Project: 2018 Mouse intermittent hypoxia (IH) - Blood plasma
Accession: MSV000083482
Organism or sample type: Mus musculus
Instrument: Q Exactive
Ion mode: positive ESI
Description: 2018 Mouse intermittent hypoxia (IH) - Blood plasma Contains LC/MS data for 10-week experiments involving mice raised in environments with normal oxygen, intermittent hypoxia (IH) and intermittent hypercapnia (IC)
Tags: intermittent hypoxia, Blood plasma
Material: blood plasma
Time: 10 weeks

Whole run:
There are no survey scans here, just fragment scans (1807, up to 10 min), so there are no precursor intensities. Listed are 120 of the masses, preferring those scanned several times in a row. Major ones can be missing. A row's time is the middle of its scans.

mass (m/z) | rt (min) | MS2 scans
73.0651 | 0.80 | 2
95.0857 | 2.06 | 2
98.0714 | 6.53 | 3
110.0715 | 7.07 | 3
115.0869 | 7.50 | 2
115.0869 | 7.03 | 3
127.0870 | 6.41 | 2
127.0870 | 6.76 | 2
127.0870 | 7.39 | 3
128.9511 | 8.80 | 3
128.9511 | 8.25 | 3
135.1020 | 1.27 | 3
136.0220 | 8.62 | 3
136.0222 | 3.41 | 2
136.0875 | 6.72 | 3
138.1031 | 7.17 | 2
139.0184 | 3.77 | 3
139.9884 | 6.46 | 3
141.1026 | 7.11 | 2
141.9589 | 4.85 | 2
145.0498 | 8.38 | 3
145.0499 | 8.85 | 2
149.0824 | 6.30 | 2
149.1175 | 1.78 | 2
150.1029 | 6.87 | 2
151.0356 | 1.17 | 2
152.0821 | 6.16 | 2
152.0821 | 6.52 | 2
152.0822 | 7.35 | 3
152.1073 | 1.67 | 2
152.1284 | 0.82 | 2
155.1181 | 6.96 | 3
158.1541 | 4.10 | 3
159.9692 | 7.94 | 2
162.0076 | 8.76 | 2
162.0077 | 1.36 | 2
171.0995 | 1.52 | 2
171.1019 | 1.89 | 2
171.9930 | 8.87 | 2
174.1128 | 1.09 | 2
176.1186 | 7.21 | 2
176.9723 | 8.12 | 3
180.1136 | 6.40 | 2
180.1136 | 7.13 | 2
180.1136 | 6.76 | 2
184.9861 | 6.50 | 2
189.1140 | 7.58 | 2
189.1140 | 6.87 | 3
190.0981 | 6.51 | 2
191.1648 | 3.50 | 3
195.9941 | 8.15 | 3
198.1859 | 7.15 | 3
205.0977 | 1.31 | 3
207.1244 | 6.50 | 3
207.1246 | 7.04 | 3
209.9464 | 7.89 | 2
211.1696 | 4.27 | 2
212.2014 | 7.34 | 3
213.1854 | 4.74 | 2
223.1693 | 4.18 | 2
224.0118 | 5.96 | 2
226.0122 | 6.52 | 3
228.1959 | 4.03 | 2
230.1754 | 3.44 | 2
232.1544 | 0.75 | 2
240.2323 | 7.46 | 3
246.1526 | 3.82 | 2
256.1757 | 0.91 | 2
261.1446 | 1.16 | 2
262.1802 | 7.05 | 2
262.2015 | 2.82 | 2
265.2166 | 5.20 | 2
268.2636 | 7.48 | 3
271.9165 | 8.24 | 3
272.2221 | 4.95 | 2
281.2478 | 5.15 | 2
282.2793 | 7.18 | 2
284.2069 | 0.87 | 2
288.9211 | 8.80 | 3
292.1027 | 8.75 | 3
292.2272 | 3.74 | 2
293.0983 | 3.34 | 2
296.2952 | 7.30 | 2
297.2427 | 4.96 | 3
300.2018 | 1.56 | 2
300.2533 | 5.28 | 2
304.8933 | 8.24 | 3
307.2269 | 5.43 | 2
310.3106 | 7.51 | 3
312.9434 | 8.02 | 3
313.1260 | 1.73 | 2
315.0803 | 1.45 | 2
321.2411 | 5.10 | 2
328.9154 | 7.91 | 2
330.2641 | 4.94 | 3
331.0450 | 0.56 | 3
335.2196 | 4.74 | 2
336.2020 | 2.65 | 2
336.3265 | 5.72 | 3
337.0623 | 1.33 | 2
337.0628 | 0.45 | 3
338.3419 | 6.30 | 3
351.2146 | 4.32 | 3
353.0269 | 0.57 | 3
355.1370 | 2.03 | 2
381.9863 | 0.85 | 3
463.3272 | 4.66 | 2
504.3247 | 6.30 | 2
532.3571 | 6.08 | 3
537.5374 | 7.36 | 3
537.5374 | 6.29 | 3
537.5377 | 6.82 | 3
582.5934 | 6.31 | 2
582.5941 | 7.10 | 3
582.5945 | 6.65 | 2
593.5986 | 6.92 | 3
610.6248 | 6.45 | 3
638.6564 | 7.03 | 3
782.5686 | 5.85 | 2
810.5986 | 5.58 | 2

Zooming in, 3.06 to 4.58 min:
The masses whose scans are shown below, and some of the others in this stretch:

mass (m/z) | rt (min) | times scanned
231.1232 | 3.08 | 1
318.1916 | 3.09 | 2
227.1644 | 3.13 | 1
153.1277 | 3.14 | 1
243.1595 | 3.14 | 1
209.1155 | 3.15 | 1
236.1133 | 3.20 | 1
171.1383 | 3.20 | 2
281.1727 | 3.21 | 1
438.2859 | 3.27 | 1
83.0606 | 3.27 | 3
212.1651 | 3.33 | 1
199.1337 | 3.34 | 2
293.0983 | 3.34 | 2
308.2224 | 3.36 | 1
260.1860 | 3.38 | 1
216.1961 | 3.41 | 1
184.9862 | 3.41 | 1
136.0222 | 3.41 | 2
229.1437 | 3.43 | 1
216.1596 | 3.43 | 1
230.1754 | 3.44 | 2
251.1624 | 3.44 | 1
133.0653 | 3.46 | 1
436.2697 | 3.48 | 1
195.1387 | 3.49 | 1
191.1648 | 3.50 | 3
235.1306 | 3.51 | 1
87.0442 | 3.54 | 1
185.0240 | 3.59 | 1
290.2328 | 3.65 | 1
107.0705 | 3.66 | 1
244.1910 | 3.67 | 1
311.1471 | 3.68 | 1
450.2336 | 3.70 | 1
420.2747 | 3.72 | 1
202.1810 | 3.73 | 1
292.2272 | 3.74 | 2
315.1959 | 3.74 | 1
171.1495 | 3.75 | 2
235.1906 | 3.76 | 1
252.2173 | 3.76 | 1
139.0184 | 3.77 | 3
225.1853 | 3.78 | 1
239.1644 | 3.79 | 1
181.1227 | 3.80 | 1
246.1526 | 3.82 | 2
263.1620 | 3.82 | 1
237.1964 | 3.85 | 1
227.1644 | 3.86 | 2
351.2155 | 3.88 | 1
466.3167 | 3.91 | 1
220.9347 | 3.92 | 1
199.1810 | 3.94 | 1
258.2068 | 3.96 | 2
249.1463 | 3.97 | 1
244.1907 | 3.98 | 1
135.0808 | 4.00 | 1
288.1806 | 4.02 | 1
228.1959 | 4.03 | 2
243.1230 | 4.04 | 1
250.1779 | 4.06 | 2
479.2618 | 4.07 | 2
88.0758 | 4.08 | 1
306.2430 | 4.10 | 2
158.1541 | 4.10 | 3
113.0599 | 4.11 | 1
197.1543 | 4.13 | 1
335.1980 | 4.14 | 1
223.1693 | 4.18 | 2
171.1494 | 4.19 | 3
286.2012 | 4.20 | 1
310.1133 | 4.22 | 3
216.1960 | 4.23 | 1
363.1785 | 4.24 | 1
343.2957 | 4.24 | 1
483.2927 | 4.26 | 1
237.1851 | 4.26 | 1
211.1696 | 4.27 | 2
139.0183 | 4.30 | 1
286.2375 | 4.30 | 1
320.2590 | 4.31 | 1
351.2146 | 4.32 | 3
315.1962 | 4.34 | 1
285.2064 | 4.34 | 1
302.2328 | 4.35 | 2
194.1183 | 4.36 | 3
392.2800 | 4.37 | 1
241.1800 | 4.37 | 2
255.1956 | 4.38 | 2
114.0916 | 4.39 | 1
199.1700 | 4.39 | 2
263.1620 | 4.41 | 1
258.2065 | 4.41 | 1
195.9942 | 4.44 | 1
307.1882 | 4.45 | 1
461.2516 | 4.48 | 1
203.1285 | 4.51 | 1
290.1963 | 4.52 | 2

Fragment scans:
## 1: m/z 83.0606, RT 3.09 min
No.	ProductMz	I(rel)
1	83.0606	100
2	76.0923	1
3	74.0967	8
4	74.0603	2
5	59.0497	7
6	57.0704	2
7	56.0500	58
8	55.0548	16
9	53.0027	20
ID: Likely formula C4H6N2 ([M+H]+, ion C4H7N2+).
Peak formulas, by exact mass:
- 83.0606 precursor
- 56.0500 C3H6N+ (loss of HCN)
Structure candidates for C4H6N2 [M+H]+, most likely first:
- 0.42 Fomepizole, Cc1cn[nH]c1
- 0.08 4-methylimidazole, Cc1cnc[nH]1
- 0.50 other

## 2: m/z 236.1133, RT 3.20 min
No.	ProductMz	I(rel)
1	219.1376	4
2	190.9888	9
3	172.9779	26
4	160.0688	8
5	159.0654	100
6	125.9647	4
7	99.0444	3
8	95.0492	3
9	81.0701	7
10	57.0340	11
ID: [M+NH4]+ of C9H14O6, probably triacetin, CC(=O)OCC(COC(C)=O)OC(C)=O. Class: Glycerolipids.
Peak formulas, by exact mass:
- 159.0654 C7H11O4+ (loss of C2H7NO2)
- 81.0701 C6H9+
- 57.0340 C3H5O+
Structure candidates for C9H14O6 [M+NH4]+, most likely first:
- 0.82 triacetin, CC(=O)OCC(COC(C)=O)OC(C)=O
- 0.04 1,1-diacetyloxypropan-2-yl acetate, CC(=O)OC(C)C(OC(C)=O)OC(C)=O
- 0.14 other

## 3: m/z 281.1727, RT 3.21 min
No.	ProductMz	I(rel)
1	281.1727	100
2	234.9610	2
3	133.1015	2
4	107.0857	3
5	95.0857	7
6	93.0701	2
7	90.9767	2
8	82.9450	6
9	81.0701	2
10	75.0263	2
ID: Ion formula C14H26NaO4+; adduct and structure open. Another ion of the same compound would help confirm this.

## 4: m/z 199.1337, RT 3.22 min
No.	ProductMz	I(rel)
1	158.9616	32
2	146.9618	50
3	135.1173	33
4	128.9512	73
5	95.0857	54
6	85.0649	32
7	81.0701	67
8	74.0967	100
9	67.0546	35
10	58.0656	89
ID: Best ion formula, uncertain: C11H19O3+.

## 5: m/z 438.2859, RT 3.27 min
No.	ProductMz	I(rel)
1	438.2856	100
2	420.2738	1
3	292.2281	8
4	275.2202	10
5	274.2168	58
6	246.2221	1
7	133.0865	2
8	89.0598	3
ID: Best ion formula, uncertain: C24H40NO6+.
Peak formulas, by exact mass:
- 438.2856 precursor
- 292.2281 C18H30NO2+
- 274.2168 C18H28NO+

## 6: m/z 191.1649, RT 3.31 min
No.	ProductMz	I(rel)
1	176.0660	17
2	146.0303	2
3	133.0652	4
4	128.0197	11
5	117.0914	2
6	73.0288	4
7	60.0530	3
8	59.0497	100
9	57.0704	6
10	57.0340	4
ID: Likely formula C10H22O3 ([M+H]+, ion C10H23O3+). Class: Organooxygen compounds.
Peak formulas, by exact mass:
- 73.0288 C3H5O2+
- 59.0497 C3H7O+
- 57.0704 C4H9+
Structure candidates for C10H22O3 [M+H]+, most likely first:
- 0.22 1-(1-butoxypropan-2-yloxy)propan-2-ol, CCCCOCC(C)OCC(C)O
- 0.06 2-(2-butoxypropoxy)propan-1-ol, CCCCOC(C)COC(C)CO
- 0.04 3-(3-butoxypropoxy)propan-1-ol, CCCCOCCCOCCCO (in silico)
- 0.68 other

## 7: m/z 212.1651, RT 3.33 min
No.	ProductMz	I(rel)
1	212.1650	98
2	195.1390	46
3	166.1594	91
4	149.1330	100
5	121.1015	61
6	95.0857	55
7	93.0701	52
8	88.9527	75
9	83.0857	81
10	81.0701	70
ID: Ion formula C12H22NO2+; adduct and structure open.
Peak formulas, by exact mass:
- 212.1650 precursor
- 195.1390 C12H19O2+ (loss of NH3)
- 166.1594 C11H20N+ (loss of CH2O2)
- 149.1330 C11H17+ (loss of CH5NO2)
- 121.1015 C9H13+ (loss of C3H9NO2)
- 95.0857 C7H11+
- 93.0701 C7H9+
- 83.0857 C6H11+
- 81.0701 C6H9+

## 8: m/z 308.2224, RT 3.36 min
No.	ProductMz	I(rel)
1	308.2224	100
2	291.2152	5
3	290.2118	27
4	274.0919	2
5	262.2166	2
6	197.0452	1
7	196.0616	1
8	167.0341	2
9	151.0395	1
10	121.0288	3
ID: Likely formula C18H29NO3 ([M+H]+, ion C18H30NO3+).
Peak formulas, by exact mass:
- 308.2224 precursor
- 290.2118 C18H28NO2+ (loss of H2O)
- 262.2166 C17H28NO+ (loss of CH2O2)
- 121.0288 C7H5O2+
Structure candidates for C18H29NO3 [M+H]+, most likely first:
- 0.06 1-hydroxy-12-(5-hydroxy-6-methylpyridin-2-yl)dodecan-6-one, Cc1nc(CCCCCCC(=O)CCCCCO)ccc1O
- 0.04 12-(4-hydroxyanilino)dodecanoic acid, O=C(O)CCCCCCCCCCCNc1ccc(O)cc1
- 0.03 O=C(O)CC1(CN2CC3(CCCCC3)CC2=O)CCCCC1
- 0.87 other

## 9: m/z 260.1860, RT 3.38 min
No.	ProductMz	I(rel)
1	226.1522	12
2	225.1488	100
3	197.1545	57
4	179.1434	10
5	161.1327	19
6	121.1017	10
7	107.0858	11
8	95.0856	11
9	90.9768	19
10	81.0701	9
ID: Likely formula C13H22O4 ([M+NH4]+, ion C13H26NO4+).
Peak formulas, by exact mass:
- 225.1488 C13H21O3+ (loss of H2O + NH3)
- 197.1545 C12H21O2+ (loss of CH5NO2)
- 179.1434 C12H19O+
- 161.1327 C12H17+
- 121.1017 C9H13+
- 107.0858 C8H11+
- 95.0856 C7H11+
- 81.0701 C6H9+

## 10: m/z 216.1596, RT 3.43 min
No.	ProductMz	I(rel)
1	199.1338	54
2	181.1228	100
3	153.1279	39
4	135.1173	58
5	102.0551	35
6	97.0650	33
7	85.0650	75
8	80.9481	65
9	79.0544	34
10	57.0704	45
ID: Ion formula C11H22NO3+; adduct and structure open. A better scan would help confirm this.
Peak formulas, by exact mass:
- 199.1338 C11H19O3+ (loss of NH3)
- 181.1228 C11H17O2+ (loss of H2O + NH3)
- 153.1279 C10H17O+ (loss of CH5NO2)
- 135.1173 C10H15+
- 97.0650 C6H9O+
- 85.0650 C5H9O+
- 79.0544 C6H7+
- 57.0704 C4H9+

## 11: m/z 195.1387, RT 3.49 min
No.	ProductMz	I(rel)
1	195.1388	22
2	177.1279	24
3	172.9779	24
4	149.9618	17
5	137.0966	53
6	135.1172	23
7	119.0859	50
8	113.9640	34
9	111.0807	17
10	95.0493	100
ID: Ion formula C12H19O2+; adduct and structure open.
Peak formulas, by exact mass:
- 195.1388 precursor
- 177.1279 C12H17O+ (loss of H2O)
- 137.0966 C9H13O+ (loss of C3H6O)
- 135.1172 C10H15+ (loss of C2H4O2)
- 119.0859 C9H11+ (loss of C3H8O2)
- 111.0807 C7H11O+ (loss of C5H8O)
- 95.0493 C6H7O+

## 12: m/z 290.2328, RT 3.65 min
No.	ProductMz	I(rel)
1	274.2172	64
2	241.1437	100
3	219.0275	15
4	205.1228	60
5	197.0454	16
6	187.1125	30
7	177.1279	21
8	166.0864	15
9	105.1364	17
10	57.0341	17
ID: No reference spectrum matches. No confident formula. Fragments with one fitting formula: 57.0341 C3H5O+.

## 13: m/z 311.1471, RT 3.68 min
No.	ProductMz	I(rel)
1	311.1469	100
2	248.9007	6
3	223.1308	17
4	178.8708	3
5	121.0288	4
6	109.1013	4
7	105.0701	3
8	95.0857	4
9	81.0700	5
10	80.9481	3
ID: Best ion formula, uncertain: C14H24NaO6+.
Peak formulas, by exact mass:
- 311.1469 precursor
- 223.1308 C11H20NaO3+ (loss of C3H4O3)
- 121.0288 C7H5O2+
- 109.1013 C8H13+
- 105.0701 C8H9+
- 95.0857 C7H11+
- 81.0700 C6H9+

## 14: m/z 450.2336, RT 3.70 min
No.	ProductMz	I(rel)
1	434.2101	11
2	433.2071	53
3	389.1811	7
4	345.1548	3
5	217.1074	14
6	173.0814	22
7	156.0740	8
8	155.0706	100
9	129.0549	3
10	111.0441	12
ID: [M+NH4]+ of C20H32O10, probably 1,4,7,14,17,20-hexaoxacyclohexacosane-8,13,21,26-tetrone, O=C1CCCCC(=O)OCCOCCOC(=O)CCCCC(=O)OCCOCCO1. Class: Carboxylic acids and derivatives.
Peak formulas, by exact mass:
- 433.2071 C20H33O10+ (loss of NH3)
- 389.1811 C18H29O9+ (loss of C2H7NO)
- 217.1074 C10H17O5+
- 173.0814 C8H13O4+
- 155.0706 C8H11O3+
- 111.0441 C6H7O2+
Structure candidates for C20H32O10 [M+NH4]+, most likely first:
- 0.73 1,4,7,14,17,20-hexaoxacyclohexacosane-8,13,21,26-tetrone, O=C1CCCCC(=O)OCCOCCOC(=O)CCCCC(=O)OCCOCCO1
- 0.27 other

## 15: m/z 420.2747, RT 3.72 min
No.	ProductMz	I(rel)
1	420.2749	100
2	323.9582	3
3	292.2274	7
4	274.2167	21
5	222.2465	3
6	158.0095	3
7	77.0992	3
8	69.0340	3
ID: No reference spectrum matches. Formula candidates: C24H38NO5+, score 0.58. Under C24H38NO5+: peaks explained: 292.2274 C18H30NO2+, 274.2167 C18H28NO+, 158.0095 C5H4NO5+, 69.0340 C4H5O+. Neutral losses: C6H10O4 to 274.2167.

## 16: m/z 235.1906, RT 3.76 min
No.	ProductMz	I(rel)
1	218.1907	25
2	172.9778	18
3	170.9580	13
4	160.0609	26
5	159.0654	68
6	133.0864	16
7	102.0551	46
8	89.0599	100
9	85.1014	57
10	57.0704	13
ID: Likely formula C12H26O4 ([M+H]+, ion C12H27O4+).

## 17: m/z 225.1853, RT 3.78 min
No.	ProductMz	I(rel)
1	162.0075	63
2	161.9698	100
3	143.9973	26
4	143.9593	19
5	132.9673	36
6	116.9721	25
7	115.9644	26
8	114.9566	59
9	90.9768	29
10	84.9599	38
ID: Best ion formula, uncertain: C14H25O2+. The call may need more than this one scan. Much of the strong signal is not assigned to this ion.

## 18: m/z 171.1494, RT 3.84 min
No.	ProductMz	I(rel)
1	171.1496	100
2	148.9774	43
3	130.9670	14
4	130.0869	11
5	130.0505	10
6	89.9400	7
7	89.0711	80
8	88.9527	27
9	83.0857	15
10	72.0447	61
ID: Ion formula C9H19N2O+; adduct and structure open.
Peak formulas, by exact mass:
- 171.1496 precursor
- 89.0711 C3H9N2O+ (loss of C6H10)
- 83.0857 C6H11+ (loss of C3H8N2O)
- 72.0447 C3H6NO+ (loss of C6H13N)
Structure candidates for C9H18N2O [M+H]+, most likely first:
- 0.38 3-Cyclohexyl-1,1-dimethylurea, CN(C)C(=O)NC1CCCCC1
- 0.62 other

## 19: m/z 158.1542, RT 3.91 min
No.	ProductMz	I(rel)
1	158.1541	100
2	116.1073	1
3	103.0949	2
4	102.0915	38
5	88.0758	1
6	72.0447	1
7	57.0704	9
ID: Likely formula C9H19NO ([M+H]+, ion C9H20NO+).
Peak formulas, by exact mass:
- 158.1541 precursor
- 102.0915 C5H12NO+ (loss of C4H8)
- 57.0704 C4H9+

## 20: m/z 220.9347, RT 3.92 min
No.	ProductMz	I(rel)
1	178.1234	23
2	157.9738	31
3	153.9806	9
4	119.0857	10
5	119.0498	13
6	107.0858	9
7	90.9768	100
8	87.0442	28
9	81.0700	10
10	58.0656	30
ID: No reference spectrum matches. No confident formula.

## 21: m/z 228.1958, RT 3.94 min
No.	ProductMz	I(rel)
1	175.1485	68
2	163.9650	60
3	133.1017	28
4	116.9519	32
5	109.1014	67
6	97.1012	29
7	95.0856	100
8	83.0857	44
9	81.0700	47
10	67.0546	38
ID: Ion formula C13H26NO2+; adduct and structure open.
Peak formulas, by exact mass:
- 175.1485 C13H19+ (loss of 2 H2O + NH3)
- 133.1017 C10H13+
- 109.1014 C8H13+
- 97.1012 C7H13+
- 95.0856 C7H11+
- 83.0857 C6H11+
- 81.0700 C6H9+
- 67.0546 C5H7+

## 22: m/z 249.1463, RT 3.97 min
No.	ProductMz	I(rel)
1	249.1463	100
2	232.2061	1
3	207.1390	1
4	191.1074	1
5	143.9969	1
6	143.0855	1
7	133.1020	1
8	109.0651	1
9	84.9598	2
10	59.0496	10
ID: Likely formula C13H22O3 ([M+Na]+, ion C13H22NaO3+). Another ion of the same compound would help confirm this.
Peak formulas, by exact mass:
- 249.1463 precursor
- 207.1390 C13H19O2+
- 143.0855 C11H11+
- 133.1020 C10H13+
- 109.0651 C7H9O+
- 59.0496 C3H7O+

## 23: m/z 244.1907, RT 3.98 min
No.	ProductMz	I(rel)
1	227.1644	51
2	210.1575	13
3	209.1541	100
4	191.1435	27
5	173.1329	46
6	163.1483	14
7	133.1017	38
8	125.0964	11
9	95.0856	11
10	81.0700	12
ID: Comes out with scan 22, and together they fit one molecule, C13H22O3, as [M+Na]+ there and [M+NH4]+ here. So this ion is probably C13H26NO3+.
Peak formulas, by exact mass:
- 227.1644 C13H23O3+ (loss of NH3)
- 209.1541 C13H21O2+ (loss of H2O + NH3)
- 191.1435 C13H19O+ (loss of 2 H2O + NH3)
- 173.1329 C13H17+
- 163.1483 C12H19+
- 133.1017 C10H13+
- 125.0964 C8H13O+
- 95.0856 C7H11+
- 81.0700 C6H9+

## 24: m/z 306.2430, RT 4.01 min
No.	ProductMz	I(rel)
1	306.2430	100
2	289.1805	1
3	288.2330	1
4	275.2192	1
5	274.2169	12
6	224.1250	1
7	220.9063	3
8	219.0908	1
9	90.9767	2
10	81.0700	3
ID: Ion formula C19H32NO2+; adduct and structure open.
Peak formulas, by exact mass:
- 306.2430 precursor
- 288.2330 C19H30NO+ (loss of H2O)
- 274.2169 C18H28NO+ (loss of CH4O)
- 81.0700 C6H9+

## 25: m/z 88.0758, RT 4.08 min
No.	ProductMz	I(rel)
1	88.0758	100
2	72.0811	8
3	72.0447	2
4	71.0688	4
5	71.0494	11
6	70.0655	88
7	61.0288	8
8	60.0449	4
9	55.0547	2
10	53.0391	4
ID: Likely formula C4H9NO ([M+H]+, ion C4H10NO+).
Peak formulas, by exact mass:
- 88.0758 precursor
- 71.0494 C4H7O+ (loss of NH3)
- 70.0655 C4H8N+ (loss of H2O)
- 60.0449 C2H6NO+ (loss of C2H4)
- 53.0391 C4H5+ (loss of H2O + NH3)
Structure candidates for C4H9NO [M+H]+, most likely first:
- 0.38 Isobutyramide, CC(C)C(N)=O
- 0.05 3-aminobutan-2-one, CC(=O)C(C)N
- 0.57 other

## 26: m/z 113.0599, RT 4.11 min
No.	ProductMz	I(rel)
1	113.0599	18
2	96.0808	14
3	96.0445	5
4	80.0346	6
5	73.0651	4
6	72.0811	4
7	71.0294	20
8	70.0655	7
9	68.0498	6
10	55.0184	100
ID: Best ion formula, uncertain: C6H9O2+.
Peak formulas, by exact mass:
- 113.0599 precursor
- 55.0184 C3H3O+ (loss of C3H6O)

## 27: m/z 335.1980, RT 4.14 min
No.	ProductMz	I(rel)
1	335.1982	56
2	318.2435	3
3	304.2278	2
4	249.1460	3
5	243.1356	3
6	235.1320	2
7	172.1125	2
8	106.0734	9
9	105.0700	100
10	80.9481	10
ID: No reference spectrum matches. Formula candidates: C18H27N2O4+, score 0.08. Fragments with one fitting formula: 105.0700 C8H9+.

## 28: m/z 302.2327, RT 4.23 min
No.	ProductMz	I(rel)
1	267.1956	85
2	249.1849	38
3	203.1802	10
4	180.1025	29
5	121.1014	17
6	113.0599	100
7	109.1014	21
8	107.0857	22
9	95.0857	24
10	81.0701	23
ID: Likely formula C16H28O4 ([M+NH4]+, ion C16H32NO4+).
Peak formulas, by exact mass:
- 267.1956 C16H27O3+ (loss of H2O + NH3)
- 249.1849 C16H25O2+ (loss of 2 H2O + NH3)
- 203.1802 C15H23+
- 121.1014 C9H13+
- 113.0599 C6H9O2+
- 109.1014 C8H13+
- 107.0857 C8H11+
- 95.0857 C7H11+
- 81.0701 C6H9+

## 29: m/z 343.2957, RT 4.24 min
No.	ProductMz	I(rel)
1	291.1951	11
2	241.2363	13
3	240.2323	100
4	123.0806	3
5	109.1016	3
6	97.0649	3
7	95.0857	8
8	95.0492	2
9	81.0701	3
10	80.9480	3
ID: Ion formula C19H39N2O3+; adduct and structure open. Class: Carboxylic acids and derivatives.
Peak formulas, by exact mass:
- 240.2323 C15H30NO+
- 95.0857 C7H11+

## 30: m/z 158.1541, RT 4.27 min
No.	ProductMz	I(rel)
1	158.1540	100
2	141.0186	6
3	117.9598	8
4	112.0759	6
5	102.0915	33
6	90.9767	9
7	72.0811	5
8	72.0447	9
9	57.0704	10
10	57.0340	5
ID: Ion formula C9H20NO+; adduct and structure open.
Peak formulas, by exact mass:
- 158.1540 precursor
- 102.0915 C5H12NO+ (loss of C4H8)
- 72.0811 C4H10N+ (loss of C5H10O)
- 72.0447 C3H6NO+ (loss of C6H14)
- 57.0704 C4H9+
- 57.0340 C3H5O+

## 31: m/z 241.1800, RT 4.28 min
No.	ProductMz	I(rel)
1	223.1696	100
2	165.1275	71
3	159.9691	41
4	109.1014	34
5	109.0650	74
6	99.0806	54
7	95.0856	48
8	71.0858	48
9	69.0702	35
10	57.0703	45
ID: Likely formula C14H24O3 ([M+H]+, ion C14H25O3+).
Peak formulas, by exact mass:
- 223.1696 C14H23O2+ (loss of H2O)
- 165.1275 C11H17O+ (loss of C3H8O2)
- 109.1014 C8H13+
- 109.0650 C7H9O+
- 99.0806 C6H11O+
- 95.0856 C7H11+
- 71.0858 C5H11+
- 69.0702 C5H9+
- 57.0703 C4H9+

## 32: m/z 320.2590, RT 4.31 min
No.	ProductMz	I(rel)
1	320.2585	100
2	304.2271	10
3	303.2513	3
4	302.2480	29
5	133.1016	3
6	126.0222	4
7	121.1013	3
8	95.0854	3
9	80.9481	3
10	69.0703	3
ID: Ion formula C20H34NO2+; adduct and structure open.
Peak formulas, by exact mass:
- 320.2585 precursor
- 304.2271 C19H30NO2+ (loss of CH4)
- 302.2480 C20H32NO+ (loss of H2O)
- 133.1016 C10H13+
- 121.1013 C9H13+
- 95.0854 C7H11+
- 69.0703 C5H9+

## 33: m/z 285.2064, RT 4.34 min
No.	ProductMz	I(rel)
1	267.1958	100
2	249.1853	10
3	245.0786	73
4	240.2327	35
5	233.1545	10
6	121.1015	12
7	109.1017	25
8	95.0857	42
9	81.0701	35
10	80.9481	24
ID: Comes out with scan 28, and the two masses fit one molecule, C16H28O4, as [M+NH4]+ there and [M+H]+ here. So this ion is probably C16H29O4+.
Peak formulas, by exact mass:
- 267.1958 C16H27O3+ (loss of H2O)
- 249.1853 C16H25O2+ (loss of 2 H2O)
- 233.1545 C15H21O2+
- 121.1015 C9H13+
- 109.1017 C8H13+
- 95.0857 C7H11+
- 81.0701 C6H9+

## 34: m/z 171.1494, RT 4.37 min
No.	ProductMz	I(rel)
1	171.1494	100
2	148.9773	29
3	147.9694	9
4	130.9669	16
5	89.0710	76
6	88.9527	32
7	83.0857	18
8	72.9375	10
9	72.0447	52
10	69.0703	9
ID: Ion formula C9H19N2O+; adduct and structure open.
Peak formulas, by exact mass:
- 171.1494 precursor
- 89.0710 C3H9N2O+ (loss of C6H10)
- 83.0857 C6H11+ (loss of C3H8N2O)
- 72.0447 C3H6NO+ (loss of C6H13N)
- 69.0703 C5H9+
Structure candidates for C9H18N2O [M+H]+, most likely first:
- 0.38 3-Cyclohexyl-1,1-dimethylurea, CN(C)C(=O)NC1CCCCC1
- 0.62 other

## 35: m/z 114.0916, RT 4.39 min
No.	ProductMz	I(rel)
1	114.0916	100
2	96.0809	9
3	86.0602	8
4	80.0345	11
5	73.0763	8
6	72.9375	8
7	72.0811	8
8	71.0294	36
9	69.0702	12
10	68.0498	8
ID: Likely formula C6H11NO ([M+H]+, ion C6H12NO+).
Peak formulas, by exact mass:
- 114.0916 precursor
- 96.0809 C6H10N+ (loss of H2O)
- 86.0602 C4H8NO+ (loss of C2H4)
- 72.0811 C4H10N+ (loss of C2H2O)
- 69.0702 C5H9+ (loss of CH3NO)
- 68.0498 C4H6N+ (loss of C2H6O)

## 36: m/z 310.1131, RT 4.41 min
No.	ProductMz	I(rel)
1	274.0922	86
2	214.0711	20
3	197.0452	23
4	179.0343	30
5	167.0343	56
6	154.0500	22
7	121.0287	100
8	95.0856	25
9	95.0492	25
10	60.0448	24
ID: [M+H]+ of C11H19NO9; a weak lead is N-acetylneuraminate, CC(=O)NC1C(O)CC(O)(C(=O)O)OC1C(O)C(O)CO or something close to it. Class: Organooxygen compounds.
Peak formulas, by exact mass:
- 274.0922 C11H16NO7+ (loss of 2 H2O)
- 214.0711 C9H12NO5+
- 197.0452 C9H9O5+
- 179.0343 C9H7O4+
- 167.0343 C8H7O4+
- 154.0500 C7H8NO3+
- 121.0287 C7H5O2+
- 95.0856 C7H11+
- 95.0492 C6H7O+
- 60.0448 C2H6NO+
Structure candidates for C11H19NO9 [M+H]+, most likely first:
- 0.39 N-acetylneuraminate, CC(=O)NC1C(O)CC(O)(C(=O)O)OC1C(O)C(O)CO
- 0.21 Aceneuramic acid, CC(=O)NC(C(O)CC(=O)C(=O)O)C(O)C(O)C(O)CO
- 0.06 CC(=O)NC1C(O)CC(O)(C(=O)O)OC(CO)C(O)C1O
- 0.05 CC(=O)NC(C(O)C(O)CO)C1OC(O)(C(=O)O)CC1O
- 0.05 CC(=O)NC1C(O)CC(O)(C(=O)O)OC(C(O)CO)C1O
- 0.24 other

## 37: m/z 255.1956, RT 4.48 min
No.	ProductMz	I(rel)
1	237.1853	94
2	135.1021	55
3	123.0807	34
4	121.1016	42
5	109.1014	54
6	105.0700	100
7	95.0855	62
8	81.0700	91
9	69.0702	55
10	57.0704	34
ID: Ion formula C15H27O3+; adduct and structure open.
Peak formulas, by exact mass:
- 237.1853 C15H25O2+ (loss of H2O)
- 135.1021 C6H15O3+
- 123.0807 C8H11O+
- 121.1016 C9H13+
- 109.1014 C8H13+
- 105.0700 C8H9+
- 95.0855 C7H11+
- 81.0700 C6H9+
- 69.0702 C5H9+
- 57.0704 C4H9+

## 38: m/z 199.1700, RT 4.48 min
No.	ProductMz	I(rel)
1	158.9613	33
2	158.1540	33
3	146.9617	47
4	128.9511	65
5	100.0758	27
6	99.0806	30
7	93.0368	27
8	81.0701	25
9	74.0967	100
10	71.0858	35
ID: Ion formula C12H23O2+; adduct and structure open. Much of the strong signal is not assigned to this ion.

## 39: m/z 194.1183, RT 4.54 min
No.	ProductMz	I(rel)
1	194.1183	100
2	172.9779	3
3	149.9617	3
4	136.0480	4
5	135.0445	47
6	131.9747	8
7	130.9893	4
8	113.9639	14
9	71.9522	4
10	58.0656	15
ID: [M]+ of C11H16NO2; best candidate, uncertain: (4-carboxyphenyl)methyl-trimethylazanium, C[N+](C)(C)Cc1ccc(C(=O)O)cc1.
Peak formulas, by exact mass:
- 194.1183 precursor
- 135.0445 C8H7O2+ (loss of C3H9N)
- 58.0656 C3H8N+
Structure candidates for C11H16NO2 [M]+, most likely first:
- 0.58 (4-carboxyphenyl)methyl-trimethylazanium, C[N+](C)(C)Cc1ccc(C(=O)O)cc1
- 0.42 other

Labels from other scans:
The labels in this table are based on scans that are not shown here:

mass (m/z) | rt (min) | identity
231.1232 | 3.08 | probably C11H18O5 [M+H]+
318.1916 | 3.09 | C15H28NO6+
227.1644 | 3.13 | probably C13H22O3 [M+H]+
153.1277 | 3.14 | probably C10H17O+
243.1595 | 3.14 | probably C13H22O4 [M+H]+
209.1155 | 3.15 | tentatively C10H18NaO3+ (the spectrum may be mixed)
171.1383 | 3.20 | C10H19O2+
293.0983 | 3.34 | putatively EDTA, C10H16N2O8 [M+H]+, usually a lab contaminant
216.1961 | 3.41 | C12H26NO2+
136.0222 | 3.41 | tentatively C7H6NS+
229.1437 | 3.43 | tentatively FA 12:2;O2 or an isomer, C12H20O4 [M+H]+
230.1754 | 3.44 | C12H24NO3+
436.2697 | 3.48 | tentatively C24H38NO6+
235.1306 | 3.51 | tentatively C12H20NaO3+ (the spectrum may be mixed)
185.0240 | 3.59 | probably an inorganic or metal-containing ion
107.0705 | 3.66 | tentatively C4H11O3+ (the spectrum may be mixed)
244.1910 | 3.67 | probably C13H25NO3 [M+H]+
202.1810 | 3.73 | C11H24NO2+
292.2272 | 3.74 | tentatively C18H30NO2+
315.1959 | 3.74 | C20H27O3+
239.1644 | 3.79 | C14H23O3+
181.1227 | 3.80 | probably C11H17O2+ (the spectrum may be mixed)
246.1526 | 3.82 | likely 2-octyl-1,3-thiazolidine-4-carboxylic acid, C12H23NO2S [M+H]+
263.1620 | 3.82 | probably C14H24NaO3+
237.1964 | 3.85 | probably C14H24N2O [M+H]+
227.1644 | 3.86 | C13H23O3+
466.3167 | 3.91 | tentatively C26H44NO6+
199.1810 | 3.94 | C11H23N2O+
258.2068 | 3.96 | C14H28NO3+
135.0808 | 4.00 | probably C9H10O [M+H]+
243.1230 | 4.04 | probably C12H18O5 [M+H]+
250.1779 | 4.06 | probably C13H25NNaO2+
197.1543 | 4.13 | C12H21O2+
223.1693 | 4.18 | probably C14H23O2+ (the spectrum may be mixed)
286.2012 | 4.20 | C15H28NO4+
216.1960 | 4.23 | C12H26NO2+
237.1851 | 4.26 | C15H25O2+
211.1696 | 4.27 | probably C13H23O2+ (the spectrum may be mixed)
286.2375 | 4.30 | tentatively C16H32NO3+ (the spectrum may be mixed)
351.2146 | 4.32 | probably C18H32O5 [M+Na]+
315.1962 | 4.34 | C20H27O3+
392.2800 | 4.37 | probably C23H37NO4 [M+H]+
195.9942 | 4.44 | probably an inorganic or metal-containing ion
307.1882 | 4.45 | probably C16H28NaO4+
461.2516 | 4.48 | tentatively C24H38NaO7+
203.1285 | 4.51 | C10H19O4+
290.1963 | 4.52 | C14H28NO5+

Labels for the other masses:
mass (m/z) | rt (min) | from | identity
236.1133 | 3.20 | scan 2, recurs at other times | likely triacetin, C9H14O6 [M+NH4]+ (perhaps background, or a peak's tail)
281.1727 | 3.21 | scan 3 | probably C14H26NaO4+
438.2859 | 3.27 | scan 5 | tentatively C24H40NO6+
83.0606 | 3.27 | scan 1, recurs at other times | probably C4H6N2 [M+H]+ (perhaps background, or a peak's tail)
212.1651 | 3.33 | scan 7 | C12H22NO2+
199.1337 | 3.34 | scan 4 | tentatively C11H19O3+
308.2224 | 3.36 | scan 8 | probably C18H29NO3 [M+H]+
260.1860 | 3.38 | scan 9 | probably C13H22O4 [M+NH4]+
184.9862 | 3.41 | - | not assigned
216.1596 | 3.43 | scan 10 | probably C11H22NO3+
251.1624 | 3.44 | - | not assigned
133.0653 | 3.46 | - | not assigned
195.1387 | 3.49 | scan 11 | C12H19O2+
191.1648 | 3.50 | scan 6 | probably C10H22O3 [M+H]+
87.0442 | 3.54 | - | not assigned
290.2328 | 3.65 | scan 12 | not assigned
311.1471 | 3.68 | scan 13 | tentatively C14H24NaO6+
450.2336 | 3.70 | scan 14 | likely 1,4,7,14,17,20-hexaoxacyclohexacosane-8,13,21,26-tetrone, C20H32O10 [M+NH4]+, usually a lab contaminant
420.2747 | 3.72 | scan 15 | not assigned
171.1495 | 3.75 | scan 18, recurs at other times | C9H19N2O+ (perhaps background, or a peak's tail)
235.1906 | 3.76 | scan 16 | probably C12H26O4 [M+H]+
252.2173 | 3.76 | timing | probably [M+NH4]+ of the molecule that gives 235.1906 (C12H26O4)
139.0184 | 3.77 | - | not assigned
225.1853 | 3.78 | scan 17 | tentatively C14H25O2+ (the spectrum may be mixed)
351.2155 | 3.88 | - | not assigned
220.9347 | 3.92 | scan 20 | not assigned
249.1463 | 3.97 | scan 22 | probably C13H22O3 [M+Na]+
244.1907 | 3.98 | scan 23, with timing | probably [M+NH4]+ of the molecule that gives 249.1463 (C13H22O3)
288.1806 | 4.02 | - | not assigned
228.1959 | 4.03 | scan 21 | C13H26NO2+
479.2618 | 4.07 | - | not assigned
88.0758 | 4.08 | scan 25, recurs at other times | probably C4H9NO [M+H]+ (perhaps background, or a peak's tail)
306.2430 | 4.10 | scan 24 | C19H32NO2+
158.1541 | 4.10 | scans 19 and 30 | probably C9H19NO [M+H]+
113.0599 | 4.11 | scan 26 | tentatively C6H9O2+
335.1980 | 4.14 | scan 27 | not assigned
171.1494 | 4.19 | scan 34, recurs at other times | C9H19N2O+ (perhaps background, or a peak's tail)
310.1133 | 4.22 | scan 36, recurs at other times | tentatively N-acetylneuraminate or an isomer, C11H19NO9 [M+H]+ (perhaps background, or a peak's tail)
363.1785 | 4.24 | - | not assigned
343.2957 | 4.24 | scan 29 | C19H39N2O3+
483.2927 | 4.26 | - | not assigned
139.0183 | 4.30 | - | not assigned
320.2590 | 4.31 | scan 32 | C20H34NO2+
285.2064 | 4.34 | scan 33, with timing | probably [M+H]+ of the molecule that gives 302.2328 (C16H28O4)
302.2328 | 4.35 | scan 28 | probably C16H28O4 [M+NH4]+
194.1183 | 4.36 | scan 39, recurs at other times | tentatively (4-carboxyphenyl)methyl-trimethylazanium, C11H16NO2 [M]+, usually a lab contaminant (perhaps background, or a peak's tail)
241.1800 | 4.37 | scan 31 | probably C14H24O3 [M+H]+
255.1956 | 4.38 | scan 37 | C15H27O3+
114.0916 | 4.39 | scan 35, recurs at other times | probably C6H11NO [M+H]+ (perhaps background, or a peak's tail)
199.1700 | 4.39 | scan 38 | probably C12H23O2+ (the spectrum may be mixed)
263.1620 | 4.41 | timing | probably [M+Na]+ of the molecule that gives 241.1800 (C14H24O3)
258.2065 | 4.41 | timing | probably [M+NH4]+ of the molecule that gives 241.1800 (C14H24O3)

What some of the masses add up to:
- At 3.76 min, 2 masses probably come from one molecule, C12H26O4: 235.1906 [M+H]+ and 252.2173 [M+NH4]+.
- At 3.97 min, 2 masses probably come from one molecule, C13H22O3: 249.1463 [M+Na]+ and 244.1907 [M+NH4]+.
- At 4.35 min, 2 masses probably come from one molecule, C16H28O4: 302.2328 [M+NH4]+ and 285.2064 [M+H]+.
- At 4.37 min, 3 masses probably come from one molecule, C14H24O3: 241.1800 [M+H]+, 263.1620 [M+Na]+ and 258.2065 [M+NH4]+.